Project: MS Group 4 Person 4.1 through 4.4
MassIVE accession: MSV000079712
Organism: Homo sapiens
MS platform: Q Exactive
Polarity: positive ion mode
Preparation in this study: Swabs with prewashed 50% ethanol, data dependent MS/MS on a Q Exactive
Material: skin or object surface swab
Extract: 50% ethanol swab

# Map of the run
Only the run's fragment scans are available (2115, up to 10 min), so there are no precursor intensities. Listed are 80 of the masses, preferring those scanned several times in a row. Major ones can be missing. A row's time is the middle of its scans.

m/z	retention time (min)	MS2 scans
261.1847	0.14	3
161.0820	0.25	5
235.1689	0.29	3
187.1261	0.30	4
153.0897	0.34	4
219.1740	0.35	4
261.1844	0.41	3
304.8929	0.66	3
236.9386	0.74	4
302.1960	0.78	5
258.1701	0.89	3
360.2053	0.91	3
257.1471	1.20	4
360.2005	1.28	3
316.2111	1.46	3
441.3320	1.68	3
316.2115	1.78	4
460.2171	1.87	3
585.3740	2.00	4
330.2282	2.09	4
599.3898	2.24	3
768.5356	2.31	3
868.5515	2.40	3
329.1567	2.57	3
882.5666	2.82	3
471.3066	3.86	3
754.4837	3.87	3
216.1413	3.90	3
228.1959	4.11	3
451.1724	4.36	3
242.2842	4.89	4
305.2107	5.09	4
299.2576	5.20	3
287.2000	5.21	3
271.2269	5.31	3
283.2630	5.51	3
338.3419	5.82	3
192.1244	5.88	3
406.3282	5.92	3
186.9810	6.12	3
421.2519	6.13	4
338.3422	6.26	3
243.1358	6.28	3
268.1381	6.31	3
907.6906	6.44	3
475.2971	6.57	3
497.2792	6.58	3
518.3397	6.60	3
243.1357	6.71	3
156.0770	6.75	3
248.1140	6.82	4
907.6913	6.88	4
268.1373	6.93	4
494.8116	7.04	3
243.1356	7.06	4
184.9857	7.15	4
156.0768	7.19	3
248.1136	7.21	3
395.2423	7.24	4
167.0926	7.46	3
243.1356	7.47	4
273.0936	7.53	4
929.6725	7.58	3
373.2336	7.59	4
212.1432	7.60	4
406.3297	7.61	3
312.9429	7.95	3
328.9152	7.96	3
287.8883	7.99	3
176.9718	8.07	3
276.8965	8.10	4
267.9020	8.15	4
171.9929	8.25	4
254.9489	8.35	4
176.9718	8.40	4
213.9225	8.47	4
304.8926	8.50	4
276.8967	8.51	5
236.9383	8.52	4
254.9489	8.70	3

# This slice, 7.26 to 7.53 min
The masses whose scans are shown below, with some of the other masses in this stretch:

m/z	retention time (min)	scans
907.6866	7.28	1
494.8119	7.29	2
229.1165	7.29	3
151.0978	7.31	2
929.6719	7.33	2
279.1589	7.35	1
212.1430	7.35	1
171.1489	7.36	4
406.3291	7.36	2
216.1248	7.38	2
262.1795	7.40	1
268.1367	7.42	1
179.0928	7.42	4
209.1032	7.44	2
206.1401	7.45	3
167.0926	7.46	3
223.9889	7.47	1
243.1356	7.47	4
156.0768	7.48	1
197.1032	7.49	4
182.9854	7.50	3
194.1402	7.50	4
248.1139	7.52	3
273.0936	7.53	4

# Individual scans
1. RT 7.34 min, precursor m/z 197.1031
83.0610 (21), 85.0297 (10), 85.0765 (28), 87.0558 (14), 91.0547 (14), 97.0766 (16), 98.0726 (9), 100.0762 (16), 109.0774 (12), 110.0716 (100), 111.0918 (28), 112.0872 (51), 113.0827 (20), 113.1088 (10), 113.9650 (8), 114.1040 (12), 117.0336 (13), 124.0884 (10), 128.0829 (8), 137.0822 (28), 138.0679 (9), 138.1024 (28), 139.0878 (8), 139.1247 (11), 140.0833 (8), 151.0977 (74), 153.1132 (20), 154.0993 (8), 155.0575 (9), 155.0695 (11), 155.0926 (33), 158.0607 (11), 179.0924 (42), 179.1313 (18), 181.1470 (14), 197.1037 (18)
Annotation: C8H13N4O2+; most likely C8H12N4O2 as [M+H]+. No structure assigned. (p = 0.84).
Ranked candidates for C8H12N4O2 [M+H]+: 2-acetamido-3-(1H-imidazol-5-yl)propanamide, CC(=O)NC(Cc1cnc[nH]1)C(N)=O, p=9%; N-acetyl-2-amino-3-(1H-imidazol-5-yl)propanamide, CC(=O)NC(=O)C(N)Cc1cnc[nH]1, p=6%; CC(=N)NC(Cc1cnc[nH]1)C(=O)O (in silico), p=3%; other, p=82%
Peak assignments: 83.0610 = C4H7N2+; 85.0765 = C4H9N2+; 87.0558 = C3H7N2O+; 97.0766 = C5H9N2+; 100.0762 = C5H10NO+ (C3H3N3O lost); 110.0716 = C5H8N3+ (C3H5NO2 lost); 111.0918 = C6H11N2+ (C2H2N2O2 lost); 112.0872 = C5H10N3+ (C3H3NO2 lost); 113.0827 = C4H9N4+ (C4H4O2 lost); 128.0829 = C5H10N3O+ (C3H3NO lost); 137.0822 = C6H9N4+ (C2H4O2 lost); 138.1024 = C7H12N3+ (CHNO2 lost); 151.0977 = C7H11N4+ (CH2O2 lost); 153.1132 = C7H13N4+ (CO2 lost); 155.0575 = C5H7N4O2+ (C3H6 lost); 155.0695 = C6H9N3O2+•; 155.0926 = C6H11N4O+ (C2H2O lost); 179.0924 = C8H11N4O+ (H2O lost); 197.1037 = C8H13N4O2+ (precursor)

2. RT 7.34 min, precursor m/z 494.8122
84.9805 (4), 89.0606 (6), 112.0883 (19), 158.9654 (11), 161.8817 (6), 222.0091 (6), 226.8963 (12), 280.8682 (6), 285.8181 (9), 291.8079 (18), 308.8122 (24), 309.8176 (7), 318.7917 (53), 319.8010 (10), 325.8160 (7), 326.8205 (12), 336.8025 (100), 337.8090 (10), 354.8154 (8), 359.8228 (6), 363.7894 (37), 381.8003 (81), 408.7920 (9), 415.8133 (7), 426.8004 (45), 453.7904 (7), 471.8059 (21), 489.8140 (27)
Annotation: Likely inorganic or metal-containing ion. (p = 0.80)

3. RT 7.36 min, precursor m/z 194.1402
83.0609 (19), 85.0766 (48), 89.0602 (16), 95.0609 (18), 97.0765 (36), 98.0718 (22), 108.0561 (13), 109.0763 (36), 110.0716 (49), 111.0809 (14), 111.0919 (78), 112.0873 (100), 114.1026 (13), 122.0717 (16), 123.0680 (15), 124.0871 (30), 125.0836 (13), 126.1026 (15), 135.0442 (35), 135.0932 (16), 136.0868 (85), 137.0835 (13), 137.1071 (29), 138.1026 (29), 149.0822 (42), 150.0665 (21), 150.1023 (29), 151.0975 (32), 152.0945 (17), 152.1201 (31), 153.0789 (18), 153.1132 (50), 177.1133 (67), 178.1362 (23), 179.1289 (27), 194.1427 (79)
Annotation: Mass differences fit NH3 to 177.1133, C3H6 to 152.0945, C2H7N to 149.0822. Tentative formulas, best first: C9H16N5+ 0.77. Top candidate: [M+H]+ of C9H15N5. Under C9H16N5+: peaks explained: 153.1132 C7H13N4+, 152.0945 C6H10N5+, 151.0975 C7H11N4+, 150.1023 C8H12N3+, 149.0822 C7H9N4+, 138.1026 C7H12N3+, 137.1071 C8H13N2+, 137.0835 C6H9N4+, 136.0868 C7H10N3+, 126.1026 C6H12N3+, 124.0871 C6H10N3+, 122.0717 C6H8N3+, 114.1026 C5H12N3+, 112.0873 C5H10N3+, 111.0919 C6H11N2+, 110.0716 C5H8N3+, 109.0763 C6H9N2+, 108.0561 C5H6N3+, 98.0718 C4H8N3+, 97.0765 C5H9N2+, 95.0609 C5H7N2+, 85.0766 C4H9N2+, 83.0609 C4H7N2+.

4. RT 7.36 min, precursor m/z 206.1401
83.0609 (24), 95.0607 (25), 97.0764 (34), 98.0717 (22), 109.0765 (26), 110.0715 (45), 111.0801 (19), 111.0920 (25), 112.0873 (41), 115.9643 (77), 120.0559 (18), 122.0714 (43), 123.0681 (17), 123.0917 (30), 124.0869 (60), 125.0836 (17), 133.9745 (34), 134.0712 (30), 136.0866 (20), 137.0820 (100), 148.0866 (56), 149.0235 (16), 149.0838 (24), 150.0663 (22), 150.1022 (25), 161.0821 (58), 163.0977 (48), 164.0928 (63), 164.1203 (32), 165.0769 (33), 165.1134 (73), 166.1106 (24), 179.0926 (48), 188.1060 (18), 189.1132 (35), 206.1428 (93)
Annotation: Mass differences fit NH3 to 189.1132, C3H6 to 164.0928, C2H7N to 161.0821. Small ions: 134.0712 C7H8N3+, 124.0869 C6H10N3+, 123.0917 C7H11N2+, 122.0714 C6H8N3+, 120.0559 C6H6N3+, 112.0873 C5H10N3+, 111.0920 C6H11N2+, 110.0715 C5H8N3+, 109.0765 C6H9N2+, 98.0717 C4H8N3+, 97.0764 C5H9N2+, 95.0607 C5H7N2+, 83.0609 C4H7N2+.

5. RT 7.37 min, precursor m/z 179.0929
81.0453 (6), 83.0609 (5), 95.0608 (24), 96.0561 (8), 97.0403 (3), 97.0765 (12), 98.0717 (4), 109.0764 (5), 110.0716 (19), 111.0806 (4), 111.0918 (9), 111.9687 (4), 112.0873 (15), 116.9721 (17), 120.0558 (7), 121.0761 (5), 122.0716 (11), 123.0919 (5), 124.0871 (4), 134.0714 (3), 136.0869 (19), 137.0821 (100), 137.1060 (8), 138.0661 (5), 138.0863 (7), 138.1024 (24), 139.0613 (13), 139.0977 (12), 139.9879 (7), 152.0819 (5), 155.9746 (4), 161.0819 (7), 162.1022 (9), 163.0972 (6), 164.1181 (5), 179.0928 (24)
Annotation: C8H11N4O+; most likely C8H10N4O as [M+H]+. No structure assigned. (p = 0.83).
Peak assignments: 81.0453 = C4H5N2+ (C4H6N2O lost); 83.0609 = C4H7N2+ (C4H4N2O lost); 95.0608 = C5H7N2+ (C3H4N2O lost); 96.0561 = C4H6N3+ (C4H5NO lost); 97.0765 = C5H9N2+ (C3H2N2O lost); 98.0717 = C4H8N3+ (C4H3NO lost); 109.0764 = C6H9N2+ (C2H2N2O lost); 110.0716 = C5H8N3+ (C3H3NO lost); 111.0918 = C6H11N2+ (C2N2O lost); 112.0873 = C5H10N3+ (C3HNO lost); 120.0558 = C6H6N3+ (C2H5NO lost); 121.0761 = C7H9N2+ (CH2N2O lost); 122.0716 = C6H8N3+ (C2H3NO lost); 123.0919 = C7H11N2+ (CN2O lost); 136.0869 = C7H10N3+ (HNCO lost); 137.0821 = C6H9N4+ (C2H2O lost); 138.0661 = C6H8N3O+ (C2H3N lost); 139.0613 = C5H7N4O+ (C3H4 lost); 152.0819 = C7H10N3O+ (HCN lost); 161.0819 = C8H9N4+ (H2O lost); 179.0928 = C8H11N4O+ (precursor)

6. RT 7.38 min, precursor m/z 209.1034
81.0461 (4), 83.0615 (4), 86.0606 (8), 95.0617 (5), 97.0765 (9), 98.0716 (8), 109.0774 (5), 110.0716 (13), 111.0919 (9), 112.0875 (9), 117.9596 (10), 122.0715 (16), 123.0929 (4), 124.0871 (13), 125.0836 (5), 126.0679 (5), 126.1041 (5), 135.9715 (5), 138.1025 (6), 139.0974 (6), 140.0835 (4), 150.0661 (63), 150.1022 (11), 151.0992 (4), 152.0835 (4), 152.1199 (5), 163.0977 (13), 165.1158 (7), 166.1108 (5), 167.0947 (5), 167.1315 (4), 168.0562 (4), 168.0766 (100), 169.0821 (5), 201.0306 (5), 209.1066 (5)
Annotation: Ion formula probably C9H13N4O2+. This scan alone may not settle the call. (p = 0.86).
Peak assignments: 83.0615 = C4H7N2+; 86.0606 = C4H8NO+; 97.0765 = C5H9N2+; 98.0716 = C4H8N3+; 110.0716 = C5H8N3+ (C4H5NO2 lost); 111.0919 = C6H11N2+ (C3H2N2O2 lost); 112.0875 = C5H10N3+ (C4H3NO2 lost); 122.0715 = C6H8N3+ (C3H5NO2 lost); 123.0929 = C7H11N2+ (C2H2N2O2 lost); 124.0871 = C6H10N3+ (C3H3NO2 lost); 138.1025 = C7H12N3+ (C2HNO2 lost); 139.0974 = C6H11N4+ (C3H2O2 lost); 150.0661 = C7H8N3O+ (C2H5NO lost); 150.1022 = C8H12N3+ (CHNO2 lost); 163.0977 = C8H11N4+ (CH2O2 lost); 168.0766 = C7H10N3O2+ (C2H3N lost)

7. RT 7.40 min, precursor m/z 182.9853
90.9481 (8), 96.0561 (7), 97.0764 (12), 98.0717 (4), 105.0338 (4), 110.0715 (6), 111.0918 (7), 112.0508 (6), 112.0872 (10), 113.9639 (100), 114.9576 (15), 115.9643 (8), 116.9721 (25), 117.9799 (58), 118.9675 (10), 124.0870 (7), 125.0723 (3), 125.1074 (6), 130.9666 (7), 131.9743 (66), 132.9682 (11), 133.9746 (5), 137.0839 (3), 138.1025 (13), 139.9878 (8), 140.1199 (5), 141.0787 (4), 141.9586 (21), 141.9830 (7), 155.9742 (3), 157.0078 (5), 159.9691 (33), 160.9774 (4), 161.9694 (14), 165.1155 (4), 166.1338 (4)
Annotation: Likely inorganic or metal-containing ion. (p = 0.80)

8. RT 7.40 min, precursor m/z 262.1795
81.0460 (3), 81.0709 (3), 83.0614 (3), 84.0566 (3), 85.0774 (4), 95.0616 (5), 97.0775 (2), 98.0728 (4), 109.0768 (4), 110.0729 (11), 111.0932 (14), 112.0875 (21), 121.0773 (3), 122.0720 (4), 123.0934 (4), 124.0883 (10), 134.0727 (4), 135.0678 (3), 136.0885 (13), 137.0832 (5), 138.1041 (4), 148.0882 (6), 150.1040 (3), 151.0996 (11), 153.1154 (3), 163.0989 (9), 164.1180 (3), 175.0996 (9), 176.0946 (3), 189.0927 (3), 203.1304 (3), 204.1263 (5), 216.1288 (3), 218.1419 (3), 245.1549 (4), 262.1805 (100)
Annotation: Ion formula probably C16H24NO2+. (p = 0.81).
Peak assignments: 81.0709 = C6H9+; 134.0727 = C9H10O+•; 135.0678 = C8H9NO+•; 136.0885 = C9H12O+•; 137.0832 = C8H11NO+•; 148.0882 = C10H12O+•; 150.1040 = C10H14O+•; 151.0996 = C9H13NO+•; 163.0989 = C10H13NO+•; 175.0996 = C11H13NO+•; 203.1304 = C13H17NO+•; 245.1549 = C16H21O2+ (NH3 lost); 262.1805 = C16H24NO2+ (precursor)

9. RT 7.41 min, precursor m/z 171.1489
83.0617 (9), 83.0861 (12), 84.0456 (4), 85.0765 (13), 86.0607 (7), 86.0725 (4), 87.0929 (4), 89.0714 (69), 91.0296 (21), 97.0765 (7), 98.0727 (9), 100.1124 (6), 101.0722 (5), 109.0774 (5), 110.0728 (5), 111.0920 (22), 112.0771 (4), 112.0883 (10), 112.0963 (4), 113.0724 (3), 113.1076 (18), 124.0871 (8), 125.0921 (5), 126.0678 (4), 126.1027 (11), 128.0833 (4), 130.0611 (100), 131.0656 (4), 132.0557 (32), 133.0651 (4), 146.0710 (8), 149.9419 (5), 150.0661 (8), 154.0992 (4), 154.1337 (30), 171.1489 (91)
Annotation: Ion formula probably C9H19N2O+. The call may need more than this one scan.

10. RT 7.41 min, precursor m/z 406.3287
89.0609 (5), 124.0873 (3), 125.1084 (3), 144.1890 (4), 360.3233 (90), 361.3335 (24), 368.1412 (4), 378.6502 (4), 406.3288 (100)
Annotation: Ion formula probably C23H45NNaO3+. This scan alone may not settle the call.

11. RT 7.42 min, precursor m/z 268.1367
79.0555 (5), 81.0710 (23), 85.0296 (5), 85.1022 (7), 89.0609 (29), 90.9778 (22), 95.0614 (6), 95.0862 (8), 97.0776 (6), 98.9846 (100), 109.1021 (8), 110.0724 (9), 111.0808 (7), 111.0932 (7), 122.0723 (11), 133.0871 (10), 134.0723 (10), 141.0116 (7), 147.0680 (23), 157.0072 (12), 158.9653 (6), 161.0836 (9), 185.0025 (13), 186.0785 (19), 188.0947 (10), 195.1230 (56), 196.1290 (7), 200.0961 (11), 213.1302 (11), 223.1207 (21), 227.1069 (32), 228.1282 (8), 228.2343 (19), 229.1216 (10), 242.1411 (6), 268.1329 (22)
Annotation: Small ions: 111.0808 C7H11O+, 109.1021 C8H13+, 95.0862 C7H11+.

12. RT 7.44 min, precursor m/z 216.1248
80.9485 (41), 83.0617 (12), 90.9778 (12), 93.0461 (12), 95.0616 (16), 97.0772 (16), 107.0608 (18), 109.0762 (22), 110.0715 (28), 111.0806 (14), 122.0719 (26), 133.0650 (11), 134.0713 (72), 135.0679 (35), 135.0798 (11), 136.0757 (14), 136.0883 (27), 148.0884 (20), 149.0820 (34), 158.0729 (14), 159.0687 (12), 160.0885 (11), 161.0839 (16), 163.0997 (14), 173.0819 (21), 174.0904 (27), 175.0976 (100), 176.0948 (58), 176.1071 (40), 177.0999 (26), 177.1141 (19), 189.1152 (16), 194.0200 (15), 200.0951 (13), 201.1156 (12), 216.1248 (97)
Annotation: Ion formula probably C11H14N5+. The call may need more than this one scan. (p = 0.69).
Peak assignments: 95.0616 = C5H7N2+; 97.0772 = C5H9N2+; 107.0608 = C6H7N2+; 109.0762 = C6H9N2+; 110.0715 = C5H8N3+; 122.0719 = C6H8N3+ (C5H6N2 lost); 134.0713 = C7H8N3+ (C4H6N2 lost); 135.0679 = C6H7N4+ (C5H7N lost); 135.0798 = C7H9N3+•; 149.0820 = C7H9N4+ (C4H5N lost); 173.0819 = C9H9N4+ (C2H5N lost); 174.0904 = C9H10N4+•; 175.0976 = C9H11N4+ (C2H3N lost); 176.1071 = C9H12N4+•; 216.1248 = C11H14N5+ (precursor)

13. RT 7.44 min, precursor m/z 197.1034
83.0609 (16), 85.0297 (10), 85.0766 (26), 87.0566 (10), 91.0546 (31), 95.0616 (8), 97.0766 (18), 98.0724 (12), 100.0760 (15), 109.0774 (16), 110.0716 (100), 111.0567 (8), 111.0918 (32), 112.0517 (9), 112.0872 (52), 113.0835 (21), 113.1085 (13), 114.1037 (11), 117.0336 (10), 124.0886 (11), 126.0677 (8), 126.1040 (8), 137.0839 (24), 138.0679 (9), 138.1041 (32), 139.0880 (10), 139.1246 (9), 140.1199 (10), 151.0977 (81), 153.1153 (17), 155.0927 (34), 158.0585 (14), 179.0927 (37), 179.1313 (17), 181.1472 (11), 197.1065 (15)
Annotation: C8H13N4O2+; most likely C8H12N4O2 as [M+H]+. No structure assigned. (p = 0.84).
Ranked candidates for C8H12N4O2 [M+H]+: 2-acetamido-3-(1H-imidazol-5-yl)propanamide, CC(=O)NC(Cc1cnc[nH]1)C(N)=O, p=9%; N-acetyl-2-amino-3-(1H-imidazol-5-yl)propanamide, CC(=O)NC(=O)C(N)Cc1cnc[nH]1, p=6%; CC(=N)NC(Cc1cnc[nH]1)C(=O)O (in silico), p=3%; other, p=82%
Peak assignments: 83.0609 = C4H7N2+; 85.0297 = C4H5O2+; 85.0766 = C4H9N2+; 95.0616 = C5H7N2+; 97.0766 = C5H9N2+; 98.0724 = C4H8N3+ (C4H5NO2 lost); 100.0760 = C5H10NO+ (C3H3N3O lost); 110.0716 = C5H8N3+ (C3H5NO2 lost); 111.0918 = C6H11N2+ (C2H2N2O2 lost); 112.0517 = C4H6N3O+ (C4H7NO lost); 112.0872 = C5H10N3+ (C3H3NO2 lost); 113.1085 = C6H13N2+ (C2N2O2 lost); 114.1037 = C5H12N3+ (C3HNO2 lost); 151.0977 = C7H11N4+ (CH2O2 lost); 155.0927 = C6H11N4O+ (C2H2O lost); 179.0927 = C8H11N4O+ (H2O lost)

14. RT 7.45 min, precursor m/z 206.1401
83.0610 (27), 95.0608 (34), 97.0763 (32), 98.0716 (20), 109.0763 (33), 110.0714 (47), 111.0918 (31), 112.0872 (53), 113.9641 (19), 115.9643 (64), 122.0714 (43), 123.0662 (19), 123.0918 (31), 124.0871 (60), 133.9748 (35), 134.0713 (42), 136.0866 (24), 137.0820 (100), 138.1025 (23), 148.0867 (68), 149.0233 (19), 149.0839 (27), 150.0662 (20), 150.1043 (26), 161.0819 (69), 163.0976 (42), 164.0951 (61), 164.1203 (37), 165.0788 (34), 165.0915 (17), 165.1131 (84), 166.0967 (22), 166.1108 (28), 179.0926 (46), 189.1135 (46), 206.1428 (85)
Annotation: Mass differences fit NH3 to 189.1135, C2H7N to 161.0819. Small ions: 138.1025 C7H12N3+, 134.0713 C7H8N3+, 124.0871 C6H10N3+, 123.0918 C7H11N2+, 122.0714 C6H8N3+, 112.0872 C5H10N3+, 111.0918 C6H11N2+, 110.0714 C5H8N3+, 109.0763 C6H9N2+, 98.0716 C4H8N3+, 97.0763 C5H9N2+, 95.0608 C5H7N2+, 83.0610 C4H7N2+.

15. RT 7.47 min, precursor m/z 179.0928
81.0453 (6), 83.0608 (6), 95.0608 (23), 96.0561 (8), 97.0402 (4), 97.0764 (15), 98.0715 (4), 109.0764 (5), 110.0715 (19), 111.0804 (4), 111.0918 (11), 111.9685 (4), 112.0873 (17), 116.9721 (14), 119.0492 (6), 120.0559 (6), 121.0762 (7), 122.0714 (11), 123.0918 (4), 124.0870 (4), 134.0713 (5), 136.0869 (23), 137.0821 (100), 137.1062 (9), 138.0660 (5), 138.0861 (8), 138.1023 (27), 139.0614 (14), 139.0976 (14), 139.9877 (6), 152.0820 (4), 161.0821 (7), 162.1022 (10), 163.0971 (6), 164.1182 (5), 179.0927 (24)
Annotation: C8H11N4O+; most likely C8H10N4O as [M+H]+. No structure assigned. (p = 0.83).
Peak assignments: 81.0453 = C4H5N2+ (C4H6N2O lost); 83.0608 = C4H7N2+ (C4H4N2O lost); 95.0608 = C5H7N2+ (C3H4N2O lost); 96.0561 = C4H6N3+ (C4H5NO lost); 97.0402 = C4H5N2O+ (C4H6N2 lost); 97.0764 = C5H9N2+ (C3H2N2O lost); 109.0764 = C6H9N2+ (C2H2N2O lost); 110.0715 = C5H8N3+ (C3H3NO lost); 111.0918 = C6H11N2+ (C2N2O lost); 112.0873 = C5H10N3+ (C3HNO lost); 120.0559 = C6H6N3+ (C2H5NO lost); 121.0762 = C7H9N2+ (CH2N2O lost); 122.0714 = C6H8N3+ (C2H3NO lost); 123.0918 = C7H11N2+ (CN2O lost); 134.0713 = C7H8N3+ (CH3NO lost); 136.0869 = C7H10N3+ (HNCO lost); 137.0821 = C6H9N4+ (C2H2O lost); 138.0660 = C6H8N3O+ (C2H3N lost); 139.0614 = C5H7N4O+ (C3H4 lost); 161.0821 = C8H9N4+ (H2O lost); 179.0927 = C8H11N4O+ (precursor)

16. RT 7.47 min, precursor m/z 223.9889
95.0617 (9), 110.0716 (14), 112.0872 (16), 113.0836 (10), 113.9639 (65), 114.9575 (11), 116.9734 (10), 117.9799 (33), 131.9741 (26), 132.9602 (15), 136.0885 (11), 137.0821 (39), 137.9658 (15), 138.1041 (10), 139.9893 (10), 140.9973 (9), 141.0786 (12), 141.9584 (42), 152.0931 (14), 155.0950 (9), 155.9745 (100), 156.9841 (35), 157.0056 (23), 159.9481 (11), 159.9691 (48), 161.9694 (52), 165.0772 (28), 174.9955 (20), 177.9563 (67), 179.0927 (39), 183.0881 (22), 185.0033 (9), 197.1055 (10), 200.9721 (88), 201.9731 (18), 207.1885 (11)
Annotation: Likely inorganic or metal-containing ion. This scan alone may not settle the call. (p = 0.73)

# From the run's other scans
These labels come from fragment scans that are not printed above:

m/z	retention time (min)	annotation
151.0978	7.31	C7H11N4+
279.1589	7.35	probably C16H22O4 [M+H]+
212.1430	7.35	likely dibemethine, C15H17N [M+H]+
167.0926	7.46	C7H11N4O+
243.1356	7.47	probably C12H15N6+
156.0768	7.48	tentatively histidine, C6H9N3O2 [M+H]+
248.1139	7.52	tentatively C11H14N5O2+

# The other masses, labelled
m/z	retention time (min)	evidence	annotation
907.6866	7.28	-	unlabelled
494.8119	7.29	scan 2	probably an inorganic or metal-containing ion
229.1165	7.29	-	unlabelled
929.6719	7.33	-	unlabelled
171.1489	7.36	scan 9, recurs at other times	tentatively C9H19N2O+ (perhaps background, or a peak's tail)
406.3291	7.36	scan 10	tentatively C23H45NNaO3+
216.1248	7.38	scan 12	tentatively C11H14N5+
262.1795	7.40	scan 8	tentatively C16H24NO2+
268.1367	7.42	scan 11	unlabelled
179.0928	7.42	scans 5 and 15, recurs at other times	probably C8H10N4O [M+H]+ (perhaps background, or a peak's tail)
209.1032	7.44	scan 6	tentatively C9H13N4O2+
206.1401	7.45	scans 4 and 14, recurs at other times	unlabelled (perhaps background, or a peak's tail)
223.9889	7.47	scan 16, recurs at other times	probably an inorganic or metal-containing ion (perhaps background, or a peak's tail)
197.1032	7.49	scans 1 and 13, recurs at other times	probably C8H12N4O2 [M+H]+ (perhaps background, or a peak's tail)
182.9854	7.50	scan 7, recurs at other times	probably an inorganic or metal-containing ion (perhaps background, or a peak's tail)
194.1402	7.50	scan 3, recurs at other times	unlabelled (perhaps background, or a peak's tail)
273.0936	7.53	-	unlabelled